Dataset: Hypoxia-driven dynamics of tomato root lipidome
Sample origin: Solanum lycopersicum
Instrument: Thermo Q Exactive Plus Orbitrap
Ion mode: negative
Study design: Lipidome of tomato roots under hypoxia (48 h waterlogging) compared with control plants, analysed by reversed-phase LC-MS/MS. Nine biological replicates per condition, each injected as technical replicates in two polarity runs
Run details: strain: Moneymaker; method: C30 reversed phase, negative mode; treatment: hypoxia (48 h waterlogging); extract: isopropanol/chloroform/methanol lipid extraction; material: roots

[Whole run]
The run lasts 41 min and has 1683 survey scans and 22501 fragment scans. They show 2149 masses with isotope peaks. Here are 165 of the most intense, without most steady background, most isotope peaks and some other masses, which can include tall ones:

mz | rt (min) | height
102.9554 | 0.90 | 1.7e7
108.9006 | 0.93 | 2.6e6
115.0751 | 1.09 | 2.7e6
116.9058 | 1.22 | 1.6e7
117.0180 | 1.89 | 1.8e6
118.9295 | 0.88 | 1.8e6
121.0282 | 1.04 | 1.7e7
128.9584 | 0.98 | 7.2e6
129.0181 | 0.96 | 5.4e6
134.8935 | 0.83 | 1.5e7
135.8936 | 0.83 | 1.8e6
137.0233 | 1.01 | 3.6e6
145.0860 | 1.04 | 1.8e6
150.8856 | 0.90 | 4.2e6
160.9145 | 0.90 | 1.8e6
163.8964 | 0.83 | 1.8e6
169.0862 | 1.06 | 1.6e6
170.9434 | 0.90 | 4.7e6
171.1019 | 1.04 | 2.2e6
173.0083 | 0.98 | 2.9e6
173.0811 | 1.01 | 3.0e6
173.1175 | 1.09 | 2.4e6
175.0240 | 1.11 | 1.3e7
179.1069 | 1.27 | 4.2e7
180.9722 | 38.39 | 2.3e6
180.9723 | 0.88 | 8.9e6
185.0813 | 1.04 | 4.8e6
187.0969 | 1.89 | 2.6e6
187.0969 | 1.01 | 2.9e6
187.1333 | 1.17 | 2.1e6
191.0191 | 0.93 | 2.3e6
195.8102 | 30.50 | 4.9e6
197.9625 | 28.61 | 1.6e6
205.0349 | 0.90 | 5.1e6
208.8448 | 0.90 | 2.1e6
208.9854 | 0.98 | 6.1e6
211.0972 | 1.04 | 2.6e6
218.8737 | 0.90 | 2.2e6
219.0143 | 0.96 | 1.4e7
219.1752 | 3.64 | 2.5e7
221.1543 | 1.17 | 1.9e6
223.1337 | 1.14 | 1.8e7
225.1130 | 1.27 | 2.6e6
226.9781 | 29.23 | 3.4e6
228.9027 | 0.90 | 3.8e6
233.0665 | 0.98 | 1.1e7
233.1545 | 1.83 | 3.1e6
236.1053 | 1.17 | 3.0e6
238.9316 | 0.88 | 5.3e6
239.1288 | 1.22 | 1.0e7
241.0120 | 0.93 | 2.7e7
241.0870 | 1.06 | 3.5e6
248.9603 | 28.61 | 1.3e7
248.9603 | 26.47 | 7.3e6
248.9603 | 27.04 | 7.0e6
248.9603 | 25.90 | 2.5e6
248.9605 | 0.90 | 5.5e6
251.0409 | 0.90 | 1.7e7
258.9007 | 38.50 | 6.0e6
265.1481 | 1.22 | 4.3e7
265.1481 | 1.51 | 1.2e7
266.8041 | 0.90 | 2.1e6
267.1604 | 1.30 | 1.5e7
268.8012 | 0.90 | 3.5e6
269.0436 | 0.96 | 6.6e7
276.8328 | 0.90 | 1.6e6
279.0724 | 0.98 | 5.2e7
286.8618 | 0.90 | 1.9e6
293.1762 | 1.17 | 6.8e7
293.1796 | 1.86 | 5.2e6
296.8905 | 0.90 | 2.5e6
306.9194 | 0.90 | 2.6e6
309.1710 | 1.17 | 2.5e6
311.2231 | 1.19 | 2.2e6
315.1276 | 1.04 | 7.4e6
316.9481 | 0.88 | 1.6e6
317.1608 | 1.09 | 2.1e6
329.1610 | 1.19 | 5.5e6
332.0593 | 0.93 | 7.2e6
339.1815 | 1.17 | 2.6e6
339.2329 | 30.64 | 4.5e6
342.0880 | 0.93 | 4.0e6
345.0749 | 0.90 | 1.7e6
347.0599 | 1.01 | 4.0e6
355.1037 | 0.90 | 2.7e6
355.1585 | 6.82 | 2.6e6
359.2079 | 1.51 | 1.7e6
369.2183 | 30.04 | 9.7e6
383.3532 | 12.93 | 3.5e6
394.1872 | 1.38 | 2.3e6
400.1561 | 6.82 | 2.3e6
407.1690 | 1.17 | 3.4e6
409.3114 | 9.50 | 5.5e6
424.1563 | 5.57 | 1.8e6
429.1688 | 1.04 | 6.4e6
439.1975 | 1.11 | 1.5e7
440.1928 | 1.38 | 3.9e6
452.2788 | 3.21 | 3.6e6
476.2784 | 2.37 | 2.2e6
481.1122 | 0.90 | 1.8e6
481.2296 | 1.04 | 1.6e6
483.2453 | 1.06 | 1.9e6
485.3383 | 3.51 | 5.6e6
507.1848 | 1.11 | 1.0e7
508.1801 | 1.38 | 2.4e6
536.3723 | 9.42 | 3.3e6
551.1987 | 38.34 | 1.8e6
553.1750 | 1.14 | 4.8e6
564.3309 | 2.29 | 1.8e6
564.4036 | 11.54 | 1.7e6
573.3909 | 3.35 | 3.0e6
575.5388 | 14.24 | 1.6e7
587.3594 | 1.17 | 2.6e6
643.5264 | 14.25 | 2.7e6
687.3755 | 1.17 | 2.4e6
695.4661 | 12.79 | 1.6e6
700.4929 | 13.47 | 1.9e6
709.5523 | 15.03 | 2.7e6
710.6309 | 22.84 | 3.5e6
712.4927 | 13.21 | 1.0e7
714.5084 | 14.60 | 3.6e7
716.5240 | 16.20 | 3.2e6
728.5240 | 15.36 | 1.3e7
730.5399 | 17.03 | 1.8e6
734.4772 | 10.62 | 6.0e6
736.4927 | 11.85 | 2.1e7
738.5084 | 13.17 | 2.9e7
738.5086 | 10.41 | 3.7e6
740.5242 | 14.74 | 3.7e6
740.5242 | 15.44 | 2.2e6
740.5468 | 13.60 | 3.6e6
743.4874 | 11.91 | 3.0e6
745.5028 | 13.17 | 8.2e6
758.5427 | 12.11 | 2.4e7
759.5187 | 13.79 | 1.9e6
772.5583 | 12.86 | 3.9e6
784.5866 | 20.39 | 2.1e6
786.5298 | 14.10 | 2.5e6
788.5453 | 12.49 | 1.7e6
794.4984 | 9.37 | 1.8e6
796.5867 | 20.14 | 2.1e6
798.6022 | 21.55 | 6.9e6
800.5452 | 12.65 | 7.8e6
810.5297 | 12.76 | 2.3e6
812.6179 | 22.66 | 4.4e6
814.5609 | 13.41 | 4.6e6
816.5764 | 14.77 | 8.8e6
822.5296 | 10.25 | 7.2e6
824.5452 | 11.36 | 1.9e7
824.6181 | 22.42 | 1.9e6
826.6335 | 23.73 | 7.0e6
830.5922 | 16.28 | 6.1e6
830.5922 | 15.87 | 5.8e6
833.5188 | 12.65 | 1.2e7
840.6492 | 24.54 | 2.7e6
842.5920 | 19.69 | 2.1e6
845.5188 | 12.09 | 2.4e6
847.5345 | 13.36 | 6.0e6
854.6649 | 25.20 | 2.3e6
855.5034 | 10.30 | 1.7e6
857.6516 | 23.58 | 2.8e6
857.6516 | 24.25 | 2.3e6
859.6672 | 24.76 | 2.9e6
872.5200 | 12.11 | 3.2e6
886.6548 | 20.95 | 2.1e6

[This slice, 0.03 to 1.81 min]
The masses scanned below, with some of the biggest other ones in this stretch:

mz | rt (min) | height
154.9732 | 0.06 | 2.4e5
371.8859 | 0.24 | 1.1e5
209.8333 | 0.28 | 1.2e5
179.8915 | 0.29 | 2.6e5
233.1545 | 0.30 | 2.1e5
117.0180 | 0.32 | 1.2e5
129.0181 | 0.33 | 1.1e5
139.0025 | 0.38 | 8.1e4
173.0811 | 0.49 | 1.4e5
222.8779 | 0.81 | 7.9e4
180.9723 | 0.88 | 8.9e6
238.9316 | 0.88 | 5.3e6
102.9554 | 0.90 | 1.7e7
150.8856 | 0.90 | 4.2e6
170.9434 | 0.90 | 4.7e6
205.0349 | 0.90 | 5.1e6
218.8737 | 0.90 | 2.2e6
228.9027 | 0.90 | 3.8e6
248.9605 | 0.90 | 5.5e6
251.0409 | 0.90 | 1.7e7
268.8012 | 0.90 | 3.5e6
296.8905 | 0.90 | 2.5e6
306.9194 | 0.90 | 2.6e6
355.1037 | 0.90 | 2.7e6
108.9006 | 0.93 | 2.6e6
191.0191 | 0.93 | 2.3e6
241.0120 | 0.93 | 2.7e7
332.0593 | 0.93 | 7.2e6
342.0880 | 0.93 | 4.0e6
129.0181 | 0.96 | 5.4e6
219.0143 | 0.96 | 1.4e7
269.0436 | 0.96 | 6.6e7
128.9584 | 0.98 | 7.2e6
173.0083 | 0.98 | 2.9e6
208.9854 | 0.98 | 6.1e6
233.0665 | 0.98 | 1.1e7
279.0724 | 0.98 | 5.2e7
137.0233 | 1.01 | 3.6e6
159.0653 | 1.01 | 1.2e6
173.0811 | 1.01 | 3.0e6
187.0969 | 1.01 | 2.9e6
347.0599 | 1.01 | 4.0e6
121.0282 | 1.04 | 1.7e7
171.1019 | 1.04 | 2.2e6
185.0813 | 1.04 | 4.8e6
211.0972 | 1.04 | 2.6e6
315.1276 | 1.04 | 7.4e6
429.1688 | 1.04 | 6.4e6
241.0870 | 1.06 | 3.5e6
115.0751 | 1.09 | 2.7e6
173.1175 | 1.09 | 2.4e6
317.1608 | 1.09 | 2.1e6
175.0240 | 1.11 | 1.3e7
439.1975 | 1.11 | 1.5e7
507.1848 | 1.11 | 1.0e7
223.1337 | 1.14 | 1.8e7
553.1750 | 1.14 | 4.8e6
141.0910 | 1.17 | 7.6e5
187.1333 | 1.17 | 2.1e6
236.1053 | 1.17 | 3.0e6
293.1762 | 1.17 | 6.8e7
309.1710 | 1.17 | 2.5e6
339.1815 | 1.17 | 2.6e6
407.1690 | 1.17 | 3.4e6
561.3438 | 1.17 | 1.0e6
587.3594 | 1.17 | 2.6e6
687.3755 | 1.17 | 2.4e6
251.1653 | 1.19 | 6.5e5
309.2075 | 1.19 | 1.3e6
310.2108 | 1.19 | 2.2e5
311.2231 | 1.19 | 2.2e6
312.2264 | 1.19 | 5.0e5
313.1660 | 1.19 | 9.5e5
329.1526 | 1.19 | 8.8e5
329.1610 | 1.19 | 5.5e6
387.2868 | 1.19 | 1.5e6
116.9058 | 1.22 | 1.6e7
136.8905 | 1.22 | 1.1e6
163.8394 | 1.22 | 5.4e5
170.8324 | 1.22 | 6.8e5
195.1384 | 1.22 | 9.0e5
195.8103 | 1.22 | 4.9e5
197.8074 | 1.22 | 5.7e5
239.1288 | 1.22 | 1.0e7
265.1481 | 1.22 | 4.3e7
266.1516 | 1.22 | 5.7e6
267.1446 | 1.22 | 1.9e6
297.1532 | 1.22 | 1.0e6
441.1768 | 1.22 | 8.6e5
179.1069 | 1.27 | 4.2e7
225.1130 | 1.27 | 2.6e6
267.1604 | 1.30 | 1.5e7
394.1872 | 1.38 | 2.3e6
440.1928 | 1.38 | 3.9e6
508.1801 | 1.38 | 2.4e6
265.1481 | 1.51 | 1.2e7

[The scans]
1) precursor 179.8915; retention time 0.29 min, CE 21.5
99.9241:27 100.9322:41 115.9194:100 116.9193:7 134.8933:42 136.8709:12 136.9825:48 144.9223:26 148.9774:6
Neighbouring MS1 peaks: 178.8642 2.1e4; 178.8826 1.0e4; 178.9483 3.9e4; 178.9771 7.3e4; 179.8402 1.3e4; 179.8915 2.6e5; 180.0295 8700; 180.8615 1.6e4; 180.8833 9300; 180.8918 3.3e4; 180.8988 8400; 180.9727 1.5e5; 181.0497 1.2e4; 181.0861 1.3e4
Reads as inorganic or metal-containing ion.

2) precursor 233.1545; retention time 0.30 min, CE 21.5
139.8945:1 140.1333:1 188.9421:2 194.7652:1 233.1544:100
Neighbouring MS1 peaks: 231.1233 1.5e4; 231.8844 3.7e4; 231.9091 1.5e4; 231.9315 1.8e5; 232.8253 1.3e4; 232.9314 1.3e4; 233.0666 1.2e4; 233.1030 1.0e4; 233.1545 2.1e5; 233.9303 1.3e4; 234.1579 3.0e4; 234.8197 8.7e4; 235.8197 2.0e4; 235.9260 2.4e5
Reads as inorganic or metal-containing ion. This scan alone may not settle the call.

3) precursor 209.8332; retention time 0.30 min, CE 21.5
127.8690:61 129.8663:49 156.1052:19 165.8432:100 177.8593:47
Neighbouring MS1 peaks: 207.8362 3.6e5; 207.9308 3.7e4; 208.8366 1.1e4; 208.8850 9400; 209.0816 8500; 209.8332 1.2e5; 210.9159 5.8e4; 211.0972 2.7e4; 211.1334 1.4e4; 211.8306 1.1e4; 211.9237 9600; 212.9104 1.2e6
Reads as inorganic or metal-containing ion.

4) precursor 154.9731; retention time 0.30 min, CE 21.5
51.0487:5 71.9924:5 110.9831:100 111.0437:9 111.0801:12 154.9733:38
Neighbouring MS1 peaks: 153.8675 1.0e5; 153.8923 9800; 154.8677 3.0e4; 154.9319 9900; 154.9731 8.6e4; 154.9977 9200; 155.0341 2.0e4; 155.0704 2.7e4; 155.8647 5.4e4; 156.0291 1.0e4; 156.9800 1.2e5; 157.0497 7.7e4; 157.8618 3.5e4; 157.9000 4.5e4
Reads as inorganic or metal-containing ion. The spectrum may be mixed.

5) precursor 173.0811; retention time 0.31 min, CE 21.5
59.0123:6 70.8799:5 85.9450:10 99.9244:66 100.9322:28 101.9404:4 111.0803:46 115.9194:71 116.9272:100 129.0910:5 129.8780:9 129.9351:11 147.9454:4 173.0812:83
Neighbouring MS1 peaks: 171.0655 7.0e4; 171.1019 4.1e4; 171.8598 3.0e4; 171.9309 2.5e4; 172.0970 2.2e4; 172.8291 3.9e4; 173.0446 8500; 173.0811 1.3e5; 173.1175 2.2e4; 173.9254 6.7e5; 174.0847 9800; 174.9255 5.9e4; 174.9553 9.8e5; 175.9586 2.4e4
Reads as inorganic or metal-containing ion.

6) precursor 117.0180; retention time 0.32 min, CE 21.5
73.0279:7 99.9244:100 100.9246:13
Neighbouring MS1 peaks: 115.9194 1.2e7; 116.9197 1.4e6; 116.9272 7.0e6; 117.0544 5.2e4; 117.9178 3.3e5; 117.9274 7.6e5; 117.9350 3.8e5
Reads as inorganic or metal-containing ion. The spectrum may be mixed.

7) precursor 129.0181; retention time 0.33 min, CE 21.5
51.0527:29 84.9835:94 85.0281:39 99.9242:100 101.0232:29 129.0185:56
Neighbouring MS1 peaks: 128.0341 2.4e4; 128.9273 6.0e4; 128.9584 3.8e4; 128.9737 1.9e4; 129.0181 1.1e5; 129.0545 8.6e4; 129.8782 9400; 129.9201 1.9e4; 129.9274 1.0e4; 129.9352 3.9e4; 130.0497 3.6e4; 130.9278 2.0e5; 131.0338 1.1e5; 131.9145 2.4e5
Reads as inorganic or metal-containing ion. This scan alone may not settle the call. The spectrum may be mixed.

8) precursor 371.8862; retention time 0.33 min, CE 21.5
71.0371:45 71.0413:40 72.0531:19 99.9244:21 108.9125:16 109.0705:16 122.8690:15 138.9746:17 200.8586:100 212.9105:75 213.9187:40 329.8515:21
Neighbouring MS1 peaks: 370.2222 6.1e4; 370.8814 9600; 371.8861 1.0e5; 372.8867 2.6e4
Reads as inorganic or metal-containing ion.

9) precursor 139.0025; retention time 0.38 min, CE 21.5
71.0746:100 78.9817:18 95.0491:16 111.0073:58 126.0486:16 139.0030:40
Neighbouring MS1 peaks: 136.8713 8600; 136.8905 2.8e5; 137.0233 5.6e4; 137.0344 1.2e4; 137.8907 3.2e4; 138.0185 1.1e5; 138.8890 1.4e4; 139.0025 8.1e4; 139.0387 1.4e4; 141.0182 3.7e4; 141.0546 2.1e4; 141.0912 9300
Neutral losses: CO to 111.0073, C2H4O2 to 78.9817.

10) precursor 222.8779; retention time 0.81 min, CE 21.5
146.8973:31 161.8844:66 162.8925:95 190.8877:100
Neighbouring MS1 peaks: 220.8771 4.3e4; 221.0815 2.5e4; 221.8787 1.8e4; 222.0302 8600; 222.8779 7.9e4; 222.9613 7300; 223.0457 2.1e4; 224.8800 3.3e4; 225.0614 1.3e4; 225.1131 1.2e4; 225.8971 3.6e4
Reads as inorganic or metal-containing ion.

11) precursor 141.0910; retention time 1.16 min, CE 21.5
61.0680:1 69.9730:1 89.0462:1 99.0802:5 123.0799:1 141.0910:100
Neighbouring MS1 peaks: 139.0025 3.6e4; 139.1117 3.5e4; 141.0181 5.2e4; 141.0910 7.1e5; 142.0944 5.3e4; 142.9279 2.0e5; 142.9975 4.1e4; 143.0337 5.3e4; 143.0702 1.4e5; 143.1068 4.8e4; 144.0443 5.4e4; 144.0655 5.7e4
Neutral losses: H2O to 123.0799, C2H2O to 99.0802.

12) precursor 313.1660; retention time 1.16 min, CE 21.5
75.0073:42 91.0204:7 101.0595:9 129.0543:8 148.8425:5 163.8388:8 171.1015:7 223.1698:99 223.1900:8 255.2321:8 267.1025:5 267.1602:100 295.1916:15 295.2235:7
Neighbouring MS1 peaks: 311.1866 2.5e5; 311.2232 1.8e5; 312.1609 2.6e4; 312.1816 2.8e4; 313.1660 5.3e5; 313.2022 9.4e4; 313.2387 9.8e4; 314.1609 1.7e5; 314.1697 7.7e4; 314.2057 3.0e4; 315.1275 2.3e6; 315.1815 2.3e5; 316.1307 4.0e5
Neutral losses: CH2O2 to 267.1602. Tentative composition C16H25O6-.

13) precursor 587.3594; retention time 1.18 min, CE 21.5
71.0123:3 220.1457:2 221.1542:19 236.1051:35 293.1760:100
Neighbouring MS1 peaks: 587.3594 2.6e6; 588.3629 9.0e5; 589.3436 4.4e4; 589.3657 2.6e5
Tentative composition C34H51O8-.

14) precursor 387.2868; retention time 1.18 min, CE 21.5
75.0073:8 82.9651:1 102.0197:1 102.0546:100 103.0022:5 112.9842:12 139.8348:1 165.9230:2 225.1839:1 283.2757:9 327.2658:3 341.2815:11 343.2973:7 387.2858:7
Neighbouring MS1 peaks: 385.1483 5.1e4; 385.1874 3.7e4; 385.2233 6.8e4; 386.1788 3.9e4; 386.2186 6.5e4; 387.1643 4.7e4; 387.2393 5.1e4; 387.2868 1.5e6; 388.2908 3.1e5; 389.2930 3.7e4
Neutral losses: CH2O2 to 341.2815. Tentative composition C20H39N2O5-.

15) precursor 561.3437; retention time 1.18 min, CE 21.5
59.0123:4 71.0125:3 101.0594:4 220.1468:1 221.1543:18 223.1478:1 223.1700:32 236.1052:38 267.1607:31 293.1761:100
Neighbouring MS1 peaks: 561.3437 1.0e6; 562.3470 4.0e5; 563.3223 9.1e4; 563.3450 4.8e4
Tentative composition C32H49O8-.

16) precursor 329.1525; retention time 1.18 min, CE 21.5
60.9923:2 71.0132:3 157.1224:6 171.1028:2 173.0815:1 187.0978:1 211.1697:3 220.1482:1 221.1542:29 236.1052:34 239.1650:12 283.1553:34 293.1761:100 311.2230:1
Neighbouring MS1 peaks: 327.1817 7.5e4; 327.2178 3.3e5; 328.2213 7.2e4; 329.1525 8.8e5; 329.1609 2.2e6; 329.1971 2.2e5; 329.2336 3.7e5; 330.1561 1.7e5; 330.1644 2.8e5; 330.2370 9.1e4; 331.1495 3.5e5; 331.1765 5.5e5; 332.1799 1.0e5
Neutral losses: HCl to 293.1761. Likely formula C17H26O4 ([M+Cl]-, ion C17H26ClO4-). The spectrum may be mixed.

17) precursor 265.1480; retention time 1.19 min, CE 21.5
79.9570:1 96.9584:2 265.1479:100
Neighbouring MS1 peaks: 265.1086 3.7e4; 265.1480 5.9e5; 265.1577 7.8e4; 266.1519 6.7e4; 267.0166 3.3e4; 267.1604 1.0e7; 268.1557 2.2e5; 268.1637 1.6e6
The ion is C12H25O4S-. This scan alone may not settle the call.

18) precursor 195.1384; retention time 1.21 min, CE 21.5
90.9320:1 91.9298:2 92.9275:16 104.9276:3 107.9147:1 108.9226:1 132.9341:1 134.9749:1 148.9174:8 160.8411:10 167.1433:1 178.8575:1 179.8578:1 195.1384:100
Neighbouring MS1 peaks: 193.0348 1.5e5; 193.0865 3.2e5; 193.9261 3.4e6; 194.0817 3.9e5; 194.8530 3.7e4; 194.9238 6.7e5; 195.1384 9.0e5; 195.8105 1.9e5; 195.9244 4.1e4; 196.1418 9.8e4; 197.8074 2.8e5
Reads as inorganic or metal-containing ion. The spectrum may be mixed.

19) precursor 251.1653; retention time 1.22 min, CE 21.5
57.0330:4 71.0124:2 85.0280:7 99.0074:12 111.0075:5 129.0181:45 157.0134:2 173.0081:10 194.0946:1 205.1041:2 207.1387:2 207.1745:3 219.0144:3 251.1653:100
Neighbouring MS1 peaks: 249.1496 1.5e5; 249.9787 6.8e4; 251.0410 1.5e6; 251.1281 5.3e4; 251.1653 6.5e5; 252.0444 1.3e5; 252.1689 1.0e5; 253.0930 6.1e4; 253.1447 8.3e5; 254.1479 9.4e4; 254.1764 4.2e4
Tentative composition C15H23O3-. The spectrum may be mixed.

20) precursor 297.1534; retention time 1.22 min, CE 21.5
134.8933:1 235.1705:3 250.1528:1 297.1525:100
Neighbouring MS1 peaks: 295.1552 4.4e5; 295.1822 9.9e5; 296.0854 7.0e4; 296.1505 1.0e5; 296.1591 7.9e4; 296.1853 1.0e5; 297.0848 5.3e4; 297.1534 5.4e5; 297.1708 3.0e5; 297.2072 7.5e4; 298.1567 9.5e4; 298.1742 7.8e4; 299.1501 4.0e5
Likely formula C16H26O3S ([M-H]-, ion C16H25O3S-). Likely class: Benzene and substituted derivatives. This scan alone may not settle the call.

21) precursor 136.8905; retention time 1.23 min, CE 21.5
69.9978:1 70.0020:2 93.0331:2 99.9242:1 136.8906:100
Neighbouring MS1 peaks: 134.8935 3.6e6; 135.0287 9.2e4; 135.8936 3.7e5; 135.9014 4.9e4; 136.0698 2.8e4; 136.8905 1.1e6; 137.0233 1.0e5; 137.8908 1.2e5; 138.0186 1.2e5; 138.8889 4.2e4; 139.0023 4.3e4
Reads as inorganic or metal-containing ion. This scan alone may not settle the call.

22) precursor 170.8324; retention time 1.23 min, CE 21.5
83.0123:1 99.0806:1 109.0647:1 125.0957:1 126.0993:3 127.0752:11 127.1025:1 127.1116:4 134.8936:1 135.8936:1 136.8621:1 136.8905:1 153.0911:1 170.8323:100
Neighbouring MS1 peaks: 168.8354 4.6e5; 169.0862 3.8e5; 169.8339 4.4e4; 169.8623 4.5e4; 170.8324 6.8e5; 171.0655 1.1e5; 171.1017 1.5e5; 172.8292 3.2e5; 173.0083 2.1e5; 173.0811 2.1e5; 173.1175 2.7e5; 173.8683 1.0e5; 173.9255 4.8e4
Reads as inorganic or metal-containing ion. This scan alone may not settle the call.

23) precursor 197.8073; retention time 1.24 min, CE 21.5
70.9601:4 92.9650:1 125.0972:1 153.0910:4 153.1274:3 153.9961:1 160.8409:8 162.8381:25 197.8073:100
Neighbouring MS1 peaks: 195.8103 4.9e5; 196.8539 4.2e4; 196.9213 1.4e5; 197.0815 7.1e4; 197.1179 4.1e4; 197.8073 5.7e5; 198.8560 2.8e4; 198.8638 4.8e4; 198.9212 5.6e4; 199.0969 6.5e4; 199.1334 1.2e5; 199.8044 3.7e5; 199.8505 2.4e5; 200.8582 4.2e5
Reads as inorganic or metal-containing ion. This scan alone may not settle the call.

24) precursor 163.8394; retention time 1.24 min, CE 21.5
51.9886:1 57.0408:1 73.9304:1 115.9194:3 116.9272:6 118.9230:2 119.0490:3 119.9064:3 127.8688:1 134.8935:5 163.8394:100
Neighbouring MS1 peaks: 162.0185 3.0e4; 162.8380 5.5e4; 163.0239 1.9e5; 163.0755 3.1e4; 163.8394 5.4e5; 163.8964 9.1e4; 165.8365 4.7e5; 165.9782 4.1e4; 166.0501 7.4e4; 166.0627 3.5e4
Reads as inorganic or metal-containing ion.

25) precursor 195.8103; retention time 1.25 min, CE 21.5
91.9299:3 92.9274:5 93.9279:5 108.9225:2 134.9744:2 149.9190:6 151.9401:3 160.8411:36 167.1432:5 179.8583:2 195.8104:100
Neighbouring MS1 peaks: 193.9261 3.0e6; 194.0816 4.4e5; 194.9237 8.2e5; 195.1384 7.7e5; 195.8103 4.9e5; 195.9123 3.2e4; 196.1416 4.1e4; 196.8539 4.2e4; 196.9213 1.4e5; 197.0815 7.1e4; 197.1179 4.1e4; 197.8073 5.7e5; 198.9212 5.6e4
Reads as inorganic or metal-containing ion. The spectrum may be mixed.

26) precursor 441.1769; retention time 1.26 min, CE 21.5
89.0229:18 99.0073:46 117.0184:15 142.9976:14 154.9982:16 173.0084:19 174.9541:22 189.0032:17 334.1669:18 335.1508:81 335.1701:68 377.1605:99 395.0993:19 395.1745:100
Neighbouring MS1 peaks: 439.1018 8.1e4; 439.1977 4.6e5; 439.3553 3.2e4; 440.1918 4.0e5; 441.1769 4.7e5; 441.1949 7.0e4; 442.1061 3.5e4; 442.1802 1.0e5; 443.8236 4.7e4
Neutral losses: CH2O2 + H2O to 377.1605. Tentative composition C21H29O10-.

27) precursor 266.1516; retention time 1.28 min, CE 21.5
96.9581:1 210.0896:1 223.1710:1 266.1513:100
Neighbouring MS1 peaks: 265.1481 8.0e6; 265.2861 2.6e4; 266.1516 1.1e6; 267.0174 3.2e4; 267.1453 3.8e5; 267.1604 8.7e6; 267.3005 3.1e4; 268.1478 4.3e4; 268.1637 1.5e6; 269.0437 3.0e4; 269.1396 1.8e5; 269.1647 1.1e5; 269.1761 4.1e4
Neutral losses: C4H8 to 210.0896. Tentative composition C12H25O4S-. The selected precursor is its M+1 isotope peak.

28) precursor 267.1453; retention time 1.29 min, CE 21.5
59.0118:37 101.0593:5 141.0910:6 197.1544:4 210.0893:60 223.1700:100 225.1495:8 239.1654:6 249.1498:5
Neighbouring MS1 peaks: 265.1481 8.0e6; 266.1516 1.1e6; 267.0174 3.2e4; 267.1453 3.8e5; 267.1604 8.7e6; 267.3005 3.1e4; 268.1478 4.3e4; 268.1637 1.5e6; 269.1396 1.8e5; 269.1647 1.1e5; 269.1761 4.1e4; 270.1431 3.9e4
Tentative composition C12H25O4S-. The selected precursor is its M+2 isotope peak. The spectrum may be mixed.

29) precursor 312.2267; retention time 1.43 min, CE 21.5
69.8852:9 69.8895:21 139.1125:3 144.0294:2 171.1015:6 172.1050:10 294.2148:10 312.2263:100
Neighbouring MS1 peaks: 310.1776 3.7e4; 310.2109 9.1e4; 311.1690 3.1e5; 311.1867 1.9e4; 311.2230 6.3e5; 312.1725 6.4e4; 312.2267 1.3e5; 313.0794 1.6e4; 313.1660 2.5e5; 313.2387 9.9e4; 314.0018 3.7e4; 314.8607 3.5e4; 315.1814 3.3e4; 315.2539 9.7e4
Neutral losses: H2O to 294.2148. Tentative composition C18H31O4-. The selected precursor is its M+1 isotope peak.

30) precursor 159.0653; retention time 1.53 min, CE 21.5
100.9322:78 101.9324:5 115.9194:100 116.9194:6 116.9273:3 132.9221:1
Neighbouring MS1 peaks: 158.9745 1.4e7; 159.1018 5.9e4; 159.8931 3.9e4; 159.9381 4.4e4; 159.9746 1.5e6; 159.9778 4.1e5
Reads as inorganic or metal-containing ion. The spectrum may be mixed.

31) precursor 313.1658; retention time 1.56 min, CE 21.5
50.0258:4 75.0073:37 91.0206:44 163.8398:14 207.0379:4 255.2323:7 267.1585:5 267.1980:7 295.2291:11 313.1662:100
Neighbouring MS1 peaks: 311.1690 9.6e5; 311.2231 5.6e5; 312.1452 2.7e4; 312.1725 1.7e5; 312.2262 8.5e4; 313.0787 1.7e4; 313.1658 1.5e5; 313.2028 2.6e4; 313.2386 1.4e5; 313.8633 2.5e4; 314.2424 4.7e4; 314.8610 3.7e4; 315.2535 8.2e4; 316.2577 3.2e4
Tentative composition C16H25O6-. This scan alone may not settle the call. The spectrum may be mixed.

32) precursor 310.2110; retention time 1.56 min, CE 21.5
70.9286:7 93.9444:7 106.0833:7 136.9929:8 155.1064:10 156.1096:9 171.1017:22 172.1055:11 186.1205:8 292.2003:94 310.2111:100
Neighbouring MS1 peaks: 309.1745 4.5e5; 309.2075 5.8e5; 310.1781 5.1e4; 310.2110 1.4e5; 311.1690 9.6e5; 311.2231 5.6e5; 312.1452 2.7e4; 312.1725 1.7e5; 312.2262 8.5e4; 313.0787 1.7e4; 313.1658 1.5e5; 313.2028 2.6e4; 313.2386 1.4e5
Neutral losses: H2O to 292.2003. The ion is C18H29O4-. The selected precursor is its M+1 isotope peak.

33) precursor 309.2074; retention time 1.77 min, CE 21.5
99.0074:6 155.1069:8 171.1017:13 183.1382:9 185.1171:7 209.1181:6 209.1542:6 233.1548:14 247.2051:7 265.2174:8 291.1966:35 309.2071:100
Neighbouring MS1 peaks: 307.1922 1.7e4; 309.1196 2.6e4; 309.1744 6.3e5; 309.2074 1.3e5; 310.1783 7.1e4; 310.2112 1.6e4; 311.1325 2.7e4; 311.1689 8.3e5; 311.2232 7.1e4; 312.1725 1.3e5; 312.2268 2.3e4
Likely formula C18H30O4 ([M-H]-, ion C18H29O4-). Likely class: Fatty Acyls.

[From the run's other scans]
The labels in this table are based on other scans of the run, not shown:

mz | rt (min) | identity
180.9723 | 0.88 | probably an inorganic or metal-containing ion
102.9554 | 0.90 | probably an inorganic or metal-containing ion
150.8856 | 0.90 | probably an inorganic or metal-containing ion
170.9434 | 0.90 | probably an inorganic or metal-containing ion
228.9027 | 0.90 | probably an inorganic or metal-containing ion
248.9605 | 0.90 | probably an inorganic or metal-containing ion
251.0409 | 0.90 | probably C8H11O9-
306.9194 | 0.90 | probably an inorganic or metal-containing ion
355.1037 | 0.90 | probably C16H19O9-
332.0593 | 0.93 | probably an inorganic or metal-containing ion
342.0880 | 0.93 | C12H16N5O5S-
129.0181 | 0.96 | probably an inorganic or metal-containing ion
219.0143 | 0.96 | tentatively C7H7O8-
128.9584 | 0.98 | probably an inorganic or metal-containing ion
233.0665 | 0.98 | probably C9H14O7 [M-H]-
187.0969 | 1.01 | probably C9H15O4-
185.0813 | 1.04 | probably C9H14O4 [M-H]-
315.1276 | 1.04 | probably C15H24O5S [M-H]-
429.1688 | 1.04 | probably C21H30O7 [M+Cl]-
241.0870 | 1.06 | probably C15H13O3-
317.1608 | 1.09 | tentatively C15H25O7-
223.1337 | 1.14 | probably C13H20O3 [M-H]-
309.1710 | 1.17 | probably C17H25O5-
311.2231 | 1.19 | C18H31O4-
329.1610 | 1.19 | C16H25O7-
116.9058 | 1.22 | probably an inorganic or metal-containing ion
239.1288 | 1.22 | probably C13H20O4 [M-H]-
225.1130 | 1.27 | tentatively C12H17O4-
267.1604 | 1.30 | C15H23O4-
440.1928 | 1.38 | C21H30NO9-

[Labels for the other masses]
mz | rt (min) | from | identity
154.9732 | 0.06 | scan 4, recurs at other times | probably an inorganic or metal-containing ion (perhaps background, or a peak's tail)
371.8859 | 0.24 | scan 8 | probably an inorganic or metal-containing ion
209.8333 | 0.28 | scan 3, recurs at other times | probably an inorganic or metal-containing ion (perhaps background, or a peak's tail)
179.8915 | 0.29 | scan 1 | probably an inorganic or metal-containing ion
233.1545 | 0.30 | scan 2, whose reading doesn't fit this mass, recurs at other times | not assigned (perhaps background, or a peak's tail)
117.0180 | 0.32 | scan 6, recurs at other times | probably an inorganic or metal-containing ion (perhaps background, or a peak's tail)
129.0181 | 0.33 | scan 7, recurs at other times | probably an inorganic or metal-containing ion (perhaps background, or a peak's tail)
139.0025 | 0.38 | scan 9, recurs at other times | not assigned (perhaps background, or a peak's tail)
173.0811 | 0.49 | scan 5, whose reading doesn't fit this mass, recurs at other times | not assigned (perhaps background, or a peak's tail)
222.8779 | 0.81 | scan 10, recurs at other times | probably an inorganic or metal-containing ion (perhaps background, or a peak's tail)
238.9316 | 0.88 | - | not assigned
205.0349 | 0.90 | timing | probably [M-H]- of the molecule that gives 251.0409 (C7H10O7)
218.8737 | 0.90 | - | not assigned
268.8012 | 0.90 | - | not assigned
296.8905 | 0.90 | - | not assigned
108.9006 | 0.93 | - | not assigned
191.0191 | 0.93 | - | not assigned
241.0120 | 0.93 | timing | probably [M+Cl]- of the molecule that gives 251.0409 (C7H10O7)
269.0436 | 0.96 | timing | probably [M+Cl]- of the molecule that gives 233.0665 (C9H14O7)
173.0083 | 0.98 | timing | probably [M-H]- of the molecule that gives 219.0143 (tentatively C6H6O6)
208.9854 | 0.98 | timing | probably [M+Cl]- of the molecule that gives 219.0143 (tentatively C6H6O6)
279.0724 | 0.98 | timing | probably [M+HCOO]- of the molecule that gives 233.0665 (C9H14O7)
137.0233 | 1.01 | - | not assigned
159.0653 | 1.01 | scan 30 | probably an inorganic or metal-containing ion
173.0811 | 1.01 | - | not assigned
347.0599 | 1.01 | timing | probably [M+CF3COO]- of the molecule that gives 233.0665 (C9H14O7)
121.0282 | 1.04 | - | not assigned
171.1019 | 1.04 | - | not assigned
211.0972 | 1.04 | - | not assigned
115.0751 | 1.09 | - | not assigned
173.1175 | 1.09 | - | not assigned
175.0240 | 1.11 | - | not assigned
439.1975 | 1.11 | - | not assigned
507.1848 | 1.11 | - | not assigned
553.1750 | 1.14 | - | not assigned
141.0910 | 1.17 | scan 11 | not assigned
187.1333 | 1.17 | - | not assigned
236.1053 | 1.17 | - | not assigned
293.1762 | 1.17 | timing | probably [M-H]- of the molecule that gives 329.1526 (C17H26O4)
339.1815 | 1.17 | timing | probably [M+HCOO]- of the molecule that gives 329.1526 (C17H26O4)
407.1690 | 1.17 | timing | probably [M+CF3COO]- of the molecule that gives 329.1526 (C17H26O4)
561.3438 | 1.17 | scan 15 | tentatively C32H49O8-
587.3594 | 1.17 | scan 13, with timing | probably [2M-H]- of the molecule that gives 329.1526 (C17H26O4)
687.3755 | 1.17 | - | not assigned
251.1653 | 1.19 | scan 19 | tentatively C15H23O3- (the spectrum may be mixed)
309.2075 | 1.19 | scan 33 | probably C18H30O4 [M-H]-
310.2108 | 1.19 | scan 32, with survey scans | probably an isotope peak of 309.2075
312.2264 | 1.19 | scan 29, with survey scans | probably an isotope peak of 311.2231
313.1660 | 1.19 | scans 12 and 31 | tentatively C16H25O6-
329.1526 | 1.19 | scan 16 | probably C17H26O4 [M+Cl]- (the spectrum may be mixed)
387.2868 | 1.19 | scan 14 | tentatively C20H39N2O5-
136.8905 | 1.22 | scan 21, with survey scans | probably an isotope peak of 134.8935
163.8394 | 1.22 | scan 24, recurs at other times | probably an inorganic or metal-containing ion (perhaps background, or a peak's tail)
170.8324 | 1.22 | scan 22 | probably an inorganic or metal-containing ion
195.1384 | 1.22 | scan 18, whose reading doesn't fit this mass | not assigned
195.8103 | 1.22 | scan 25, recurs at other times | probably an inorganic or metal-containing ion (perhaps background, or a peak's tail)
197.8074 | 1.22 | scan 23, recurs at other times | probably an inorganic or metal-containing ion (perhaps background, or a peak's tail)
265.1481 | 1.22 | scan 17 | probably C12H25O4S-
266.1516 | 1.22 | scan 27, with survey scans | probably an isotope peak of 265.1481
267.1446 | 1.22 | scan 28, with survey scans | probably an isotope peak of 265.1481
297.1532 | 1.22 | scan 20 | probably C16H26O3S [M-H]-
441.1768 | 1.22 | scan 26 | tentatively C21H29O10-
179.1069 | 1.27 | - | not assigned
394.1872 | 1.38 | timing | probably [M-H]- of the molecule that gives 440.1928 (C20H29NO7)
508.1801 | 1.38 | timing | probably [M+HCOO+HCOONa]- of the molecule that gives 440.1928 (C20H29NO7)
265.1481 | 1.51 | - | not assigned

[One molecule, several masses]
- At 0.90 min, 3 masses probably come from one molecule, C7H10O7: 251.0409 [M+HCOO]-, 205.0349 [M-H]- and 241.0120 [M+Cl]-.
- At 0.96 min, 3 masses probably come from one molecule, C6H6O6: 219.0143 [M+HCOO]-, 173.0083 [M-H]- and 208.9854 [M+Cl]-.
- At 0.98 min, 4 masses probably come from one molecule, C9H14O7: 233.0665 [M-H]-, 279.0724 [M+HCOO]-, 269.0436 [M+Cl]- and 347.0599 [M+CF3COO]-.
- At 1.19 min, 5 masses probably come from one molecule, C17H26O4: 329.1526 [M+Cl]-, 293.1762 [M-H]-, 339.1815 [M+HCOO]-, 407.1690 [M+CF3COO]- and 587.3594 [2M-H]-.
- At 1.38 min, 3 masses probably come from one molecule, C20H29NO7: 440.1928 [M+HCOO]-, 394.1872 [M-H]- and 508.1801 [M+HCOO+HCOONa]-.